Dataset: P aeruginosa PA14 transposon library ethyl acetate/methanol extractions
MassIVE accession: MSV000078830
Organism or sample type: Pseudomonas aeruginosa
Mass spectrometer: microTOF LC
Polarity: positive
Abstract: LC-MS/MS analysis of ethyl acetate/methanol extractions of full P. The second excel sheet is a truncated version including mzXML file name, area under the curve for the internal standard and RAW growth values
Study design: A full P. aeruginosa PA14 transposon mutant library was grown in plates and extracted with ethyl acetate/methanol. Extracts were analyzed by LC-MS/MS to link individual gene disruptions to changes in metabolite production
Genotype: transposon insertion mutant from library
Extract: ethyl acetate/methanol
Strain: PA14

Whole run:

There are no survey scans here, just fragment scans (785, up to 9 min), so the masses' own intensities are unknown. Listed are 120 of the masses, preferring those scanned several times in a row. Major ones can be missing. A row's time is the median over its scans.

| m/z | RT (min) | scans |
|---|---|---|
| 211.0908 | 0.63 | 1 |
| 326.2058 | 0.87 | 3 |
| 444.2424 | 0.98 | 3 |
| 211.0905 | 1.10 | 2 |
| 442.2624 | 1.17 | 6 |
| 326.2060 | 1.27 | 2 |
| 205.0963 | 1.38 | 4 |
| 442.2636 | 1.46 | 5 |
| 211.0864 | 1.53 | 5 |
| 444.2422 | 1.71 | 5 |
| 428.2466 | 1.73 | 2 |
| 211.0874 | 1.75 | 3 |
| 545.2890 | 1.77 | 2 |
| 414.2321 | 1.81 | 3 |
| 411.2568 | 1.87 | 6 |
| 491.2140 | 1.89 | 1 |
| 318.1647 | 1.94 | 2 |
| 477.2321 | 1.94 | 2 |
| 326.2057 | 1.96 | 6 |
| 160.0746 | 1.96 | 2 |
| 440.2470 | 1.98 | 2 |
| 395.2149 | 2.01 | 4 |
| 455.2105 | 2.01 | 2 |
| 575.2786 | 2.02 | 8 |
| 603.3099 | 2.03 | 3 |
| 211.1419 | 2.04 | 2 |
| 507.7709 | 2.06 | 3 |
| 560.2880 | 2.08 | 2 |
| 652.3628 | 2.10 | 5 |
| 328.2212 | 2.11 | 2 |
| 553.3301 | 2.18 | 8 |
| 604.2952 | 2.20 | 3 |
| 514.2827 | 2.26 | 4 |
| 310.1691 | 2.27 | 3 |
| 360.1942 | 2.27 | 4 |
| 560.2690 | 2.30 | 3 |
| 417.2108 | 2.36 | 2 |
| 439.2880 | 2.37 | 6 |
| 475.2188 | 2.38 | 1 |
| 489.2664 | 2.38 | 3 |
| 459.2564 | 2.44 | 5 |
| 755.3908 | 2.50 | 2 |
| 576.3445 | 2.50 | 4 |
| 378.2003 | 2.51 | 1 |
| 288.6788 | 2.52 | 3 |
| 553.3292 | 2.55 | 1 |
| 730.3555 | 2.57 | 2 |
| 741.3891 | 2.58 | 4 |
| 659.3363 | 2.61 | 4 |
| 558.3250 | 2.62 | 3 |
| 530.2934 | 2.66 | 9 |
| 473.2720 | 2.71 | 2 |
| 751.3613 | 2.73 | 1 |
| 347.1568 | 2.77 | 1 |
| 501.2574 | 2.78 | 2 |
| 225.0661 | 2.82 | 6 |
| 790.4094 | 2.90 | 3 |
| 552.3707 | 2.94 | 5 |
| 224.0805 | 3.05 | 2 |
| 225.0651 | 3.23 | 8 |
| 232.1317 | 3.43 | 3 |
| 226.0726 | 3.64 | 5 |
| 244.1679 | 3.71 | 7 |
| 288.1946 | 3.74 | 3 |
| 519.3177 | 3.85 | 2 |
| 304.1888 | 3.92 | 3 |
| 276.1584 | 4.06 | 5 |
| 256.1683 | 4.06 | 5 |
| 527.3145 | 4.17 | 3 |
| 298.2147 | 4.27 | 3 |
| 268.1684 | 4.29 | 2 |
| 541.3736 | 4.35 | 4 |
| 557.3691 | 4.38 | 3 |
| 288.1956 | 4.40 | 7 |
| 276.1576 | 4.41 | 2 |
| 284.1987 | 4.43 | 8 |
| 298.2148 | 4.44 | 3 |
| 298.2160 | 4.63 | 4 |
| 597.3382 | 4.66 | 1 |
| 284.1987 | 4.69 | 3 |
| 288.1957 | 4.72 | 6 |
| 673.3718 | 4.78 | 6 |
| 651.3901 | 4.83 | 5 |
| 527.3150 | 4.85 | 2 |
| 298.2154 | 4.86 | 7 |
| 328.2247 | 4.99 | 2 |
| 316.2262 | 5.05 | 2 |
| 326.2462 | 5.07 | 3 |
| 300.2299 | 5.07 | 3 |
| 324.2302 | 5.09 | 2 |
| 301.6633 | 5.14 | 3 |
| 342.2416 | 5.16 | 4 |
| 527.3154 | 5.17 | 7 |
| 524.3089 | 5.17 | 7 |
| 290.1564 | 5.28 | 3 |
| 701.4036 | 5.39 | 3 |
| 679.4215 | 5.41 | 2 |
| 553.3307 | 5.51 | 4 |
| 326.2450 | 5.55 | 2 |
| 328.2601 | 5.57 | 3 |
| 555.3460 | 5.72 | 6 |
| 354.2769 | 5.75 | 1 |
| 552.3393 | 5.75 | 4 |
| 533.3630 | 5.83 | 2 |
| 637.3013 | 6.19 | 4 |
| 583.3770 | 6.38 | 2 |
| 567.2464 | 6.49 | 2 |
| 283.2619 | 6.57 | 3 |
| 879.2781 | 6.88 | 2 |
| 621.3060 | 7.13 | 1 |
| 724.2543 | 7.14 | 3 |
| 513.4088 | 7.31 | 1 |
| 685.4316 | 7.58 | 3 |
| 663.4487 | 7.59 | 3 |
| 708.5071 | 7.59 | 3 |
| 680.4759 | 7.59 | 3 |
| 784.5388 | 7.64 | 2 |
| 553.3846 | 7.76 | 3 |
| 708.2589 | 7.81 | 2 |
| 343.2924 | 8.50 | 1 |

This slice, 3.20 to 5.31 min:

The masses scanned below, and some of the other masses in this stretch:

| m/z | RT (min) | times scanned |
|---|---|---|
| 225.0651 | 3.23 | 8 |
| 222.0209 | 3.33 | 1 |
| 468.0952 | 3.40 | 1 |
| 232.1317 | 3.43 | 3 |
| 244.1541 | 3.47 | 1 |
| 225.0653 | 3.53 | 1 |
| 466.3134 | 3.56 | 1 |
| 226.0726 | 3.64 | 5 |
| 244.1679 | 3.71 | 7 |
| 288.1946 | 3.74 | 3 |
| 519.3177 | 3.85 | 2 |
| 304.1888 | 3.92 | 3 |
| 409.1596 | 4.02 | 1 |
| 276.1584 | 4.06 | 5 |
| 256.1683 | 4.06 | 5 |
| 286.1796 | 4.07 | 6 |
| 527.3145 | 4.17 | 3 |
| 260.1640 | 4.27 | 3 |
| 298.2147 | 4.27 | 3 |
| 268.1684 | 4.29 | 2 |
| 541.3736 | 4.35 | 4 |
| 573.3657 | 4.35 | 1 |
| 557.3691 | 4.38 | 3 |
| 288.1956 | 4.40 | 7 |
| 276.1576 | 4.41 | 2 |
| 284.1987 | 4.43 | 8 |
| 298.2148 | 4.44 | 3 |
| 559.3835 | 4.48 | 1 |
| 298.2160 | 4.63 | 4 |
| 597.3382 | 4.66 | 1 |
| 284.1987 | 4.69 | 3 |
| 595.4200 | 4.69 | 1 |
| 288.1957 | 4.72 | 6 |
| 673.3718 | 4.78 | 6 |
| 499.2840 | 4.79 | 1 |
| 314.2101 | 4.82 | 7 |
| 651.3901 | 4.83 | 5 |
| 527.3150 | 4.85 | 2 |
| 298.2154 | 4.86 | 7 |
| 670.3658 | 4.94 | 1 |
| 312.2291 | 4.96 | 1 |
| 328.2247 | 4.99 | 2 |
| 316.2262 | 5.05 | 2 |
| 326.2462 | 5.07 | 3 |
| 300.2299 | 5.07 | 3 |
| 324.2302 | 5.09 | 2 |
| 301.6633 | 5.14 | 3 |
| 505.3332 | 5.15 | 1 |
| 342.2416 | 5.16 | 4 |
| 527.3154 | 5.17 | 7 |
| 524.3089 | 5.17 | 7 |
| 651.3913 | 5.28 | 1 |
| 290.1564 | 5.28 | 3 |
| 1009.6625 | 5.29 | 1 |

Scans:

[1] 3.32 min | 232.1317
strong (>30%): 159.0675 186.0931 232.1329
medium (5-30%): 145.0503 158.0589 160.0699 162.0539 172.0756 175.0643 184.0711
Tentatively 1-hydroxy-2-pentylquinolin-4-one, CCCCCc1cc(=O)c2ccccc2n1O (C14H17NO2, [M+H]+). Class: Quinolines and derivatives.
Peak assignments:
  m/z 158.0589 C10H8NO+
  m/z 162.0539 C9H8NO2+
  m/z 172.0756 C11H10NO+
  m/z 186.0931 C12H12NO+
  m/z 232.1329 C14H18NO2+ (precursor)
Chance of each structure for C14H17NO2 [M+H]+:
  1-hydroxy-2-pentylquinolin-4-one, CCCCCc1cc(=O)c2ccccc2n1O (56%)
  not listed (44%)

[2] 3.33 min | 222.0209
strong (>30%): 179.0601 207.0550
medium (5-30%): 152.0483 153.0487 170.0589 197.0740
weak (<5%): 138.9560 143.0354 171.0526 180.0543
Likely metal adduct ion. This scan alone may not settle the call.

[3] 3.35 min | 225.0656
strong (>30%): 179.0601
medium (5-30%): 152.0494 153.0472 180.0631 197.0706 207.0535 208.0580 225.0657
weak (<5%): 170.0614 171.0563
C13H8N2O2, seen as [M+H]+; assigned to phenazine-1-carboxylic acid, O=C(O)c1cccc2nc3ccccc3nc12. Class: Diazanaphthalenes.
Peak assignments:
  m/z 152.0494 C11H6N+
  m/z 171.0563 C10H7N2O+
  m/z 179.0601 C12H7N2+
  m/z 197.0706 C12H9N2O+
  m/z 207.0535 C13H7N2O+
  m/z 225.0657 C13H9N2O2+ (precursor)
Chance of each structure for C13H8N2O2 [M+H]+:
  phenazine-1-carboxylic acid, O=C(O)c1cccc2nc3ccccc3nc12 (95%)
  not listed (5%)

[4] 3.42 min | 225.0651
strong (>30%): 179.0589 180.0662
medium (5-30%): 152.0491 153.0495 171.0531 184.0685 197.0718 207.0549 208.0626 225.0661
C13H8N2O2, seen as [M+H]+; assigned to phenazine-1-carboxylic acid, O=C(O)c1cccc2nc3ccccc3nc12. Class: Diazanaphthalenes.
Peak assignments:
  m/z 152.0491 C11H6N+
  m/z 179.0589 C12H7N2+
  m/z 197.0718 C12H9N2O+
  m/z 207.0549 C13H7N2O+
  m/z 225.0661 C13H9N2O2+ (precursor)
Chance of each structure for C13H8N2O2 [M+H]+:
  phenazine-1-carboxylic acid, O=C(O)c1cccc2nc3ccccc3nc12 (95%)
  not listed (5%)

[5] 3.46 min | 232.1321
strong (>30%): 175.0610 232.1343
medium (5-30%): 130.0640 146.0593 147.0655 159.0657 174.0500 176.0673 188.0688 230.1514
C14H18NO2+; most likely C14H17NO2 as [M+H]+. No structure assigned. Class: Quinolines and derivatives.
Peak assignments:
  m/z 130.0640 C9H8N+
  m/z 146.0593 C9H8NO+
  m/z 188.0688 C11H10NO2+
  m/z 232.1343 C14H18NO2+ (precursor)
Chance of each structure for C14H17NO2 [M+H]+:
  3-hydroxy-2-pentyl-1H-quinolin-4-one, CCCCCc1nc2ccccc2c(O)c1O (in silico) (7%)
  CCCCCc1cc(=O)c2ccc(O)cc2[nH]1 (in silico) (5%)
  not listed (88%)

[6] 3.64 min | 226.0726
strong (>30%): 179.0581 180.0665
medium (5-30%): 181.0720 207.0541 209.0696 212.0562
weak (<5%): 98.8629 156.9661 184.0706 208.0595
Reads as calcium adduct ion (CaC6H18O6+). This scan alone may not settle the call.

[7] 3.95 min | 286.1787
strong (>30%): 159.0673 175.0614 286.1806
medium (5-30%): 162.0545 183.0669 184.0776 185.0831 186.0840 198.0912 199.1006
Tentatively 1-hydroxy-2-(non-1-en-1-yl)quinolin-4-one, CCCCCCCC=Cc1cc(=O)c2ccccc2n1O (C18H23NO2, [M+H]+). Class: Quinolines and derivatives.
Peak assignments:
  m/z 162.0545 C9H8NO2+
  m/z 184.0776 C12H10NO+
  m/z 198.0912 C13H12NO+
  m/z 286.1806 C18H24NO2+ (precursor)
Chance of each structure for C18H23NO2 [M+H]+:
  1-hydroxy-2-(non-1-en-1-yl)quinolin-4-one, CCCCCCCC=Cc1cc(=O)c2ccccc2n1O (54%)
  CCCCCC=CCc1c(C)c(O)c2ccccc2[n+]1[O-] (13%)
  not listed (33%)

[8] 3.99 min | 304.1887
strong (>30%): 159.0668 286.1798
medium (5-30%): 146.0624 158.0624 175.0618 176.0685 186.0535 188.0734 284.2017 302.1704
Ion formula C18H26NO3+; adduct and structure open.
Peak assignments:
  m/z 176.0685 C10H10NO2+
  m/z 286.1798 C18H24NO2+

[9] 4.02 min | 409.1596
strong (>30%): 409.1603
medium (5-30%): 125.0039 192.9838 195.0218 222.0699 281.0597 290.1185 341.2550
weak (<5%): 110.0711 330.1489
Ion formula C22H26NaO6+; adduct and structure open. Another ion of the same compound would help confirm this.

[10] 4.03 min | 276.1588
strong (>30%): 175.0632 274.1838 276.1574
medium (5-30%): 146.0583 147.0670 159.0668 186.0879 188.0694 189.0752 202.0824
Ion formula C16H22NO3+; adduct and structure open. Class: Quinolines and derivatives.
Peak assignments:
  m/z 146.0583 C9H8NO+
  m/z 188.0694 C11H10NO2+
  m/z 276.1574 C16H22NO3+ (precursor)

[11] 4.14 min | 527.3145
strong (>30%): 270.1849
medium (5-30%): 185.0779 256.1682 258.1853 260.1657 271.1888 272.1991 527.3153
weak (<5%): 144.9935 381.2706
[M+Na]+ of C26H48O9; a weak lead is Rha-C10-C10, CCCCCCCC(CC(=O)O)OC(=O)CC(CCCCCCC)OC1OC(C)C(O)C(O)C1O or something close to it.
Peak assignments:
  m/z 185.0779 C7H14NaO4+
  m/z 527.3153 C26H48NaO9+ (precursor)

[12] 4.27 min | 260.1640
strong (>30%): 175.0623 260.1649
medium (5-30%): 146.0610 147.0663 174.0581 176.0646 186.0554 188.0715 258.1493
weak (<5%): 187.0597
C16H22NO2+; most likely C16H21NO2 as [M+H]+. No structure assigned.
Peak assignments:
  m/z 146.0610 C9H8NO+
  m/z 188.0715 C11H10NO2+
  m/z 260.1649 C16H22NO2+ (precursor)
Chance of each structure for C16H21NO2 [M+H]+:
  2-heptyl-3-hydroxy-4(1H)-Quinolone, CCCCCCCc1nc2ccccc2c(O)c1O (25%)
  not listed (75%)

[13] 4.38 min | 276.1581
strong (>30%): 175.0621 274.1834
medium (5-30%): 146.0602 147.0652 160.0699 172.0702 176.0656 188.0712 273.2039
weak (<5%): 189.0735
C16H22NO3+; most likely C16H21NO3 as [M+H]+. No structure assigned. Much of the strong signal is not assigned to this ion.

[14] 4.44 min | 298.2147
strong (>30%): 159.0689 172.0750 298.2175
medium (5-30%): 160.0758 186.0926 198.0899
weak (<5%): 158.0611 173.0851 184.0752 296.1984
[M+H]+ of C20H27NO; a weak lead is CCCCCCCCC=CCc1cc(=O)c2ccccc2[nH]1 or something close to it. Class: Quinolines and derivatives.
Peak assignments:
  m/z 158.0611 C10H8NO+
  m/z 160.0758 C10H10NO+
  m/z 172.0750 C11H10NO+
  m/z 184.0752 C12H10NO+
  m/z 186.0926 C12H12NO+
  m/z 198.0899 C13H12NO+
  m/z 298.2175 C20H28NO+ (precursor)

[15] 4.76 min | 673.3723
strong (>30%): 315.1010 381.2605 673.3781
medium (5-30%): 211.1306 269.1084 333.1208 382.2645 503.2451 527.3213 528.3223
[M+Na]+ of C32H58O13; a weak lead is Rha-Rha-C10-C10, CCCCCCCC(CC(=O)O)OC(=O)CC(CCCCCCC)OC1OC(C)C(O)C(O)C1OC1OC(C)C(O)C(O)C1O or something close to it. Class: Fatty Acyls.
Peak assignments:
  m/z 333.1208 C14H21O9+
  m/z 673.3781 C32H58NaO13+ (precursor)

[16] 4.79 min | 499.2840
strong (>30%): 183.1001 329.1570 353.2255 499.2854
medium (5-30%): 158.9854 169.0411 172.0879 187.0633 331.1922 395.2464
C24H44NaO9+; most likely C24H44O9 as [M+Na]+. No structure assigned. This scan alone may not settle the call.
Peak assignments:
  m/z 395.2464 C22H35O6+
  m/z 499.2854 C24H44NaO9+ (precursor)
Chance of each structure for C24H44O9 [M+Na]+:
  CCCCCCCC(CC(=O)O)OC(=O)CC(CCCCC)OC1OC(C)C(O)C(O)C1O (22%)
  not listed (78%)

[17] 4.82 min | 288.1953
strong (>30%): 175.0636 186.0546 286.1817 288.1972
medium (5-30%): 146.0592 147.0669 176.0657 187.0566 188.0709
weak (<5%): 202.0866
Ion formula C18H26NO2+; adduct and structure open.

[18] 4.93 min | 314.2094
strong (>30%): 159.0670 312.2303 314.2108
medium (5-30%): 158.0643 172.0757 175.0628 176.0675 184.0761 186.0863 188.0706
C20H28NO2+; most likely C20H27NO2 as [M+H]+. No structure assigned. Class: Quinolines and derivatives.
Peak assignments:
  m/z 172.0757 C11H10NO+
  m/z 184.0761 C12H10NO+
  m/z 188.0706 C11H10NO2+
  m/z 314.2108 C20H28NO2+ (precursor)

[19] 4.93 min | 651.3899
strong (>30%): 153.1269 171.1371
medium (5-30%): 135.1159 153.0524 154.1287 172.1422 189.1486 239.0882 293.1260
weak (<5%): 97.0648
Comes out with scan 15, and together they fit one molecule, C32H58O13, as [M+Na]+ there and [M+H]+ here. [M+H]+ of C32H58O13; a weak lead is Rha-Rha-C10-C10, CCCCCCCC(CC(=O)O)OC(=O)CC(CCCCCCC)OC1OC(C)C(O)C(O)C1OC1OC(C)C(O)C(O)C1O or something close to it. Class: Fatty Acyls.
Peak assignments:
  m/z 97.0648 C6H9O+
  m/z 135.1159 C10H15+
  m/z 153.1269 C10H17O+
  m/z 171.1371 C10H19O2+
  m/z 189.1486 C10H21O3+
  m/z 239.0882 C19H11+
  m/z 293.1260 C12H21O8+

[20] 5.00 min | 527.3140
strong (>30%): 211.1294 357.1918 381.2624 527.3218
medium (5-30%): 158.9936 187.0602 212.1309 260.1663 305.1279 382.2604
[M+Na]+ of C26H48O9; a weak lead is Rha-C10-C10, CCCCCCCC(CC(=O)O)OC(=O)CC(CCCCCCC)OC1OC(C)C(O)C(O)C1O or something close to it.
Peak assignments:
  m/z 158.9936 C5H3O6+
  m/z 187.0602 C8H11O5+
  m/z 211.1294 C10H20NaO3+
  m/z 527.3218 C26H48NaO9+ (precursor)

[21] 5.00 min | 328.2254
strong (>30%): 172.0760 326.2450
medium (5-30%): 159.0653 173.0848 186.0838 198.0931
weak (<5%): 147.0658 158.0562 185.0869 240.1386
Tentative composition C21H30NO2+. This scan alone may not settle the call. Much of the strong signal is not assigned to this ion.

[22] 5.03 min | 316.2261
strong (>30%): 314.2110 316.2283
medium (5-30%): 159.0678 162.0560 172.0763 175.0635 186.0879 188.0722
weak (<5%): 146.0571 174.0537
C20H30NO2+; most likely C20H29NO2 as [M+H]+. No structure assigned. Class: Quinolines and derivatives.
Peak assignments:
  m/z 162.0560 C9H8NO2+
  m/z 172.0763 C11H10NO+
  m/z 174.0537 C10H8NO2+
  m/z 188.0722 C11H10NO2+
  m/z 316.2283 C20H30NO2+ (precursor)
Chance of each structure for C20H29NO2 [M+H]+:
  1-hydroxy-2-undecylquinolin-4-one, CCCCCCCCCCCc1cc(=O)c2ccccc2n1O (50%)
  3-hydroxy-2-undecyl-1H-quinolin-4-one, CCCCCCCCCCCc1[nH]c2ccccc2c(=O)c1O (7%)
  2-decyl-1-hydroxy-3-methylquinolin-4-one, CCCCCCCCCCc1c(C)c(=O)c2ccccc2n1O (4%)
  not listed (39%)

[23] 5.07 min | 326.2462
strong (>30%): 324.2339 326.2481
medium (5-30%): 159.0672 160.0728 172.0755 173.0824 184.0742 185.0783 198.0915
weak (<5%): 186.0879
C22H32NO+; most likely C22H31NO as [M+H]+. No structure assigned. Class: Quinolines and derivatives.
Peak assignments:
  m/z 172.0755 C11H10NO+
  m/z 198.0915 C13H12NO+
  m/z 326.2481 C22H32NO+ (precursor)

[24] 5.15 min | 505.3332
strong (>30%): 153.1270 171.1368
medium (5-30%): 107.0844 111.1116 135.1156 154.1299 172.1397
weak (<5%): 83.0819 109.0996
Elutes with scan 20, and the two masses fit one molecule, C26H48O9, as [M+Na]+ there and [M+H]+ here. [M+H]+ of C26H48O9; probably Rha-C10-C10, CCCCCCCC(CC(=O)O)OC(=O)CC(CCCCCCC)OC1OC(C)C(O)C(O)C1O or a near isomer. Class: Fatty Acyls.
Peak assignments:
  m/z 107.0844 C8H11+
  m/z 109.0996 C8H13+
  m/z 135.1156 C10H15+
  m/z 153.1270 C10H17O+
  m/z 171.1368 C10H19O2+

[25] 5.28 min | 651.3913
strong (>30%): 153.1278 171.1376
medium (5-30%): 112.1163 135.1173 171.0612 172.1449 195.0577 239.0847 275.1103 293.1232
[M+H]+ of C32H58O13; a weak lead is Rha-Rha-C10-C10, CCCCCCCC(CC(=O)O)OC(=O)CC(CCCCCCC)OC1OC(C)C(O)C(O)C1OC1OC(C)C(O)C(O)C1O or something close to it. Class: Fatty Acyls.
Peak assignments:
  m/z 135.1173 C10H15+
  m/z 153.1278 C10H17O+
  m/z 171.1376 C10H19O2+
  m/z 239.0847 C19H11+
  m/z 275.1103 C12H19O7+
  m/z 293.1232 C12H21O8+

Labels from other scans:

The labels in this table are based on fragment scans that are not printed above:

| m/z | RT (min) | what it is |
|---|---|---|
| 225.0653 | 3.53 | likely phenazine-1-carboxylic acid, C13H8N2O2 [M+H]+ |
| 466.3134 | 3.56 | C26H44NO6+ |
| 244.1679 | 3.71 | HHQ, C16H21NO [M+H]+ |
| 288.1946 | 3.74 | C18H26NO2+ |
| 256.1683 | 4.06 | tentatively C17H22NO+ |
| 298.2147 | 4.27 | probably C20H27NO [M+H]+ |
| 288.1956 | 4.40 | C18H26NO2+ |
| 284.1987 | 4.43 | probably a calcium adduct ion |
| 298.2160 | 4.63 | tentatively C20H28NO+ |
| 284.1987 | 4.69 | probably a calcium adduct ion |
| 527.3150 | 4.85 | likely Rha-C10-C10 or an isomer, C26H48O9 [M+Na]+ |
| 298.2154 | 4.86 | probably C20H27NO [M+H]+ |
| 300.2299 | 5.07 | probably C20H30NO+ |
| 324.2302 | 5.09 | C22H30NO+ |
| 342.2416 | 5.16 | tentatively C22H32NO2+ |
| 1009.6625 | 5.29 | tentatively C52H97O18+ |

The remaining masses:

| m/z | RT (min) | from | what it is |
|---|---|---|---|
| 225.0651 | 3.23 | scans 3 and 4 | phenazine-1-carboxylic acid, C13H8N2O2 [M+H]+ |
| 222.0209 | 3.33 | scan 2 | probably a metal adduct ion |
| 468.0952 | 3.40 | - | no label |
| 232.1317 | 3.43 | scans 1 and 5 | tentatively 1-hydroxy-2-pentylquinolin-4-one, C14H17NO2 [M+H]+ |
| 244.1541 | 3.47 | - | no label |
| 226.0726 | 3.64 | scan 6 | probably a calcium adduct ion |
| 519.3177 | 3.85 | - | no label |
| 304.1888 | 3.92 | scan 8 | C18H26NO3+ |
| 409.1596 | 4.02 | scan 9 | probably C22H26NaO6+ |
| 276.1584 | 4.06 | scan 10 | C16H22NO3+ |
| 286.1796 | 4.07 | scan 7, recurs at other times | tentatively 1-hydroxy-2-(non-1-en-1-yl)quinolin-4-one, C18H23NO2 [M+H]+ (perhaps background, or a peak's tail) |
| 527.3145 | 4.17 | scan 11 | tentatively Rha-C10-C10 or an isomer, C26H48O9 [M+Na]+ |
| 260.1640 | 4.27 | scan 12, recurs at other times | probably C16H21NO2 [M+H]+ (perhaps background, or a peak's tail) |
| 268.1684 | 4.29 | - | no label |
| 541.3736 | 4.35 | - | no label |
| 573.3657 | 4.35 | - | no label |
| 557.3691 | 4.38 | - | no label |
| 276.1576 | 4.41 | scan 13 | probably C16H21NO3 [M+H]+ (the spectrum may be mixed) |
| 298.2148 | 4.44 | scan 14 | tentatively CCCCCCCCC=CCc1cc(=O)c2ccccc2[nH]1 or an isomer, C20H27NO [M+H]+ |
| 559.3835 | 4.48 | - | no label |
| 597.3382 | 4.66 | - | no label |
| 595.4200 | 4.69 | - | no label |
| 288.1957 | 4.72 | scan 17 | probably C18H26NO2+ |
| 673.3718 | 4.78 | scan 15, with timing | probably [M+Na]+ of the molecule that gives 651.3901 (tentatively Rha-Rha-C10-C10 or an isomer) |
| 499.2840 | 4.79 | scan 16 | probably C24H44O9 [M+Na]+ |
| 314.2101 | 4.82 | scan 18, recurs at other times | probably C20H27NO2 [M+H]+ (perhaps background, or a peak's tail) |
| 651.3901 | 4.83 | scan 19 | tentatively Rha-Rha-C10-C10 or an isomer, C32H58O13 [M+H]+ |
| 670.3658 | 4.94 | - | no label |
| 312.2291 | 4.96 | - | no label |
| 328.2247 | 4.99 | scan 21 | tentatively C21H30NO2+ (the spectrum may be mixed) |
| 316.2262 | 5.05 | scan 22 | probably C20H29NO2 [M+H]+ |
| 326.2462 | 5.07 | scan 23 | probably C22H31NO [M+H]+ |
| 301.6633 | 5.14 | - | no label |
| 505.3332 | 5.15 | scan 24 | likely Rha-C10-C10 or an isomer, C26H48O9 [M+H]+ |
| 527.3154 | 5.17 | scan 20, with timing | probably [M+Na]+ of the molecule that gives 505.3332 (likely Rha-C10-C10 or an isomer) |
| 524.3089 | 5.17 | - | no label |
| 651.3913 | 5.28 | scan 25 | tentatively Rha-Rha-C10-C10 or an isomer, C32H58O13 [M+H]+ |
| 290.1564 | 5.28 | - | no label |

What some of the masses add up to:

- At 4.83 min, 2 masses probably come from one molecule, tentatively Rha-Rha-C10-C10 or an isomer (C32H58O13): 651.3901 [M+H]+ and 673.3718 [M+Na]+.
- At 5.15 min, 2 masses probably come from one molecule, likely Rha-C10-C10 or an isomer (C26H48O9): 505.3332 [M+H]+ and 527.3154 [M+Na]+.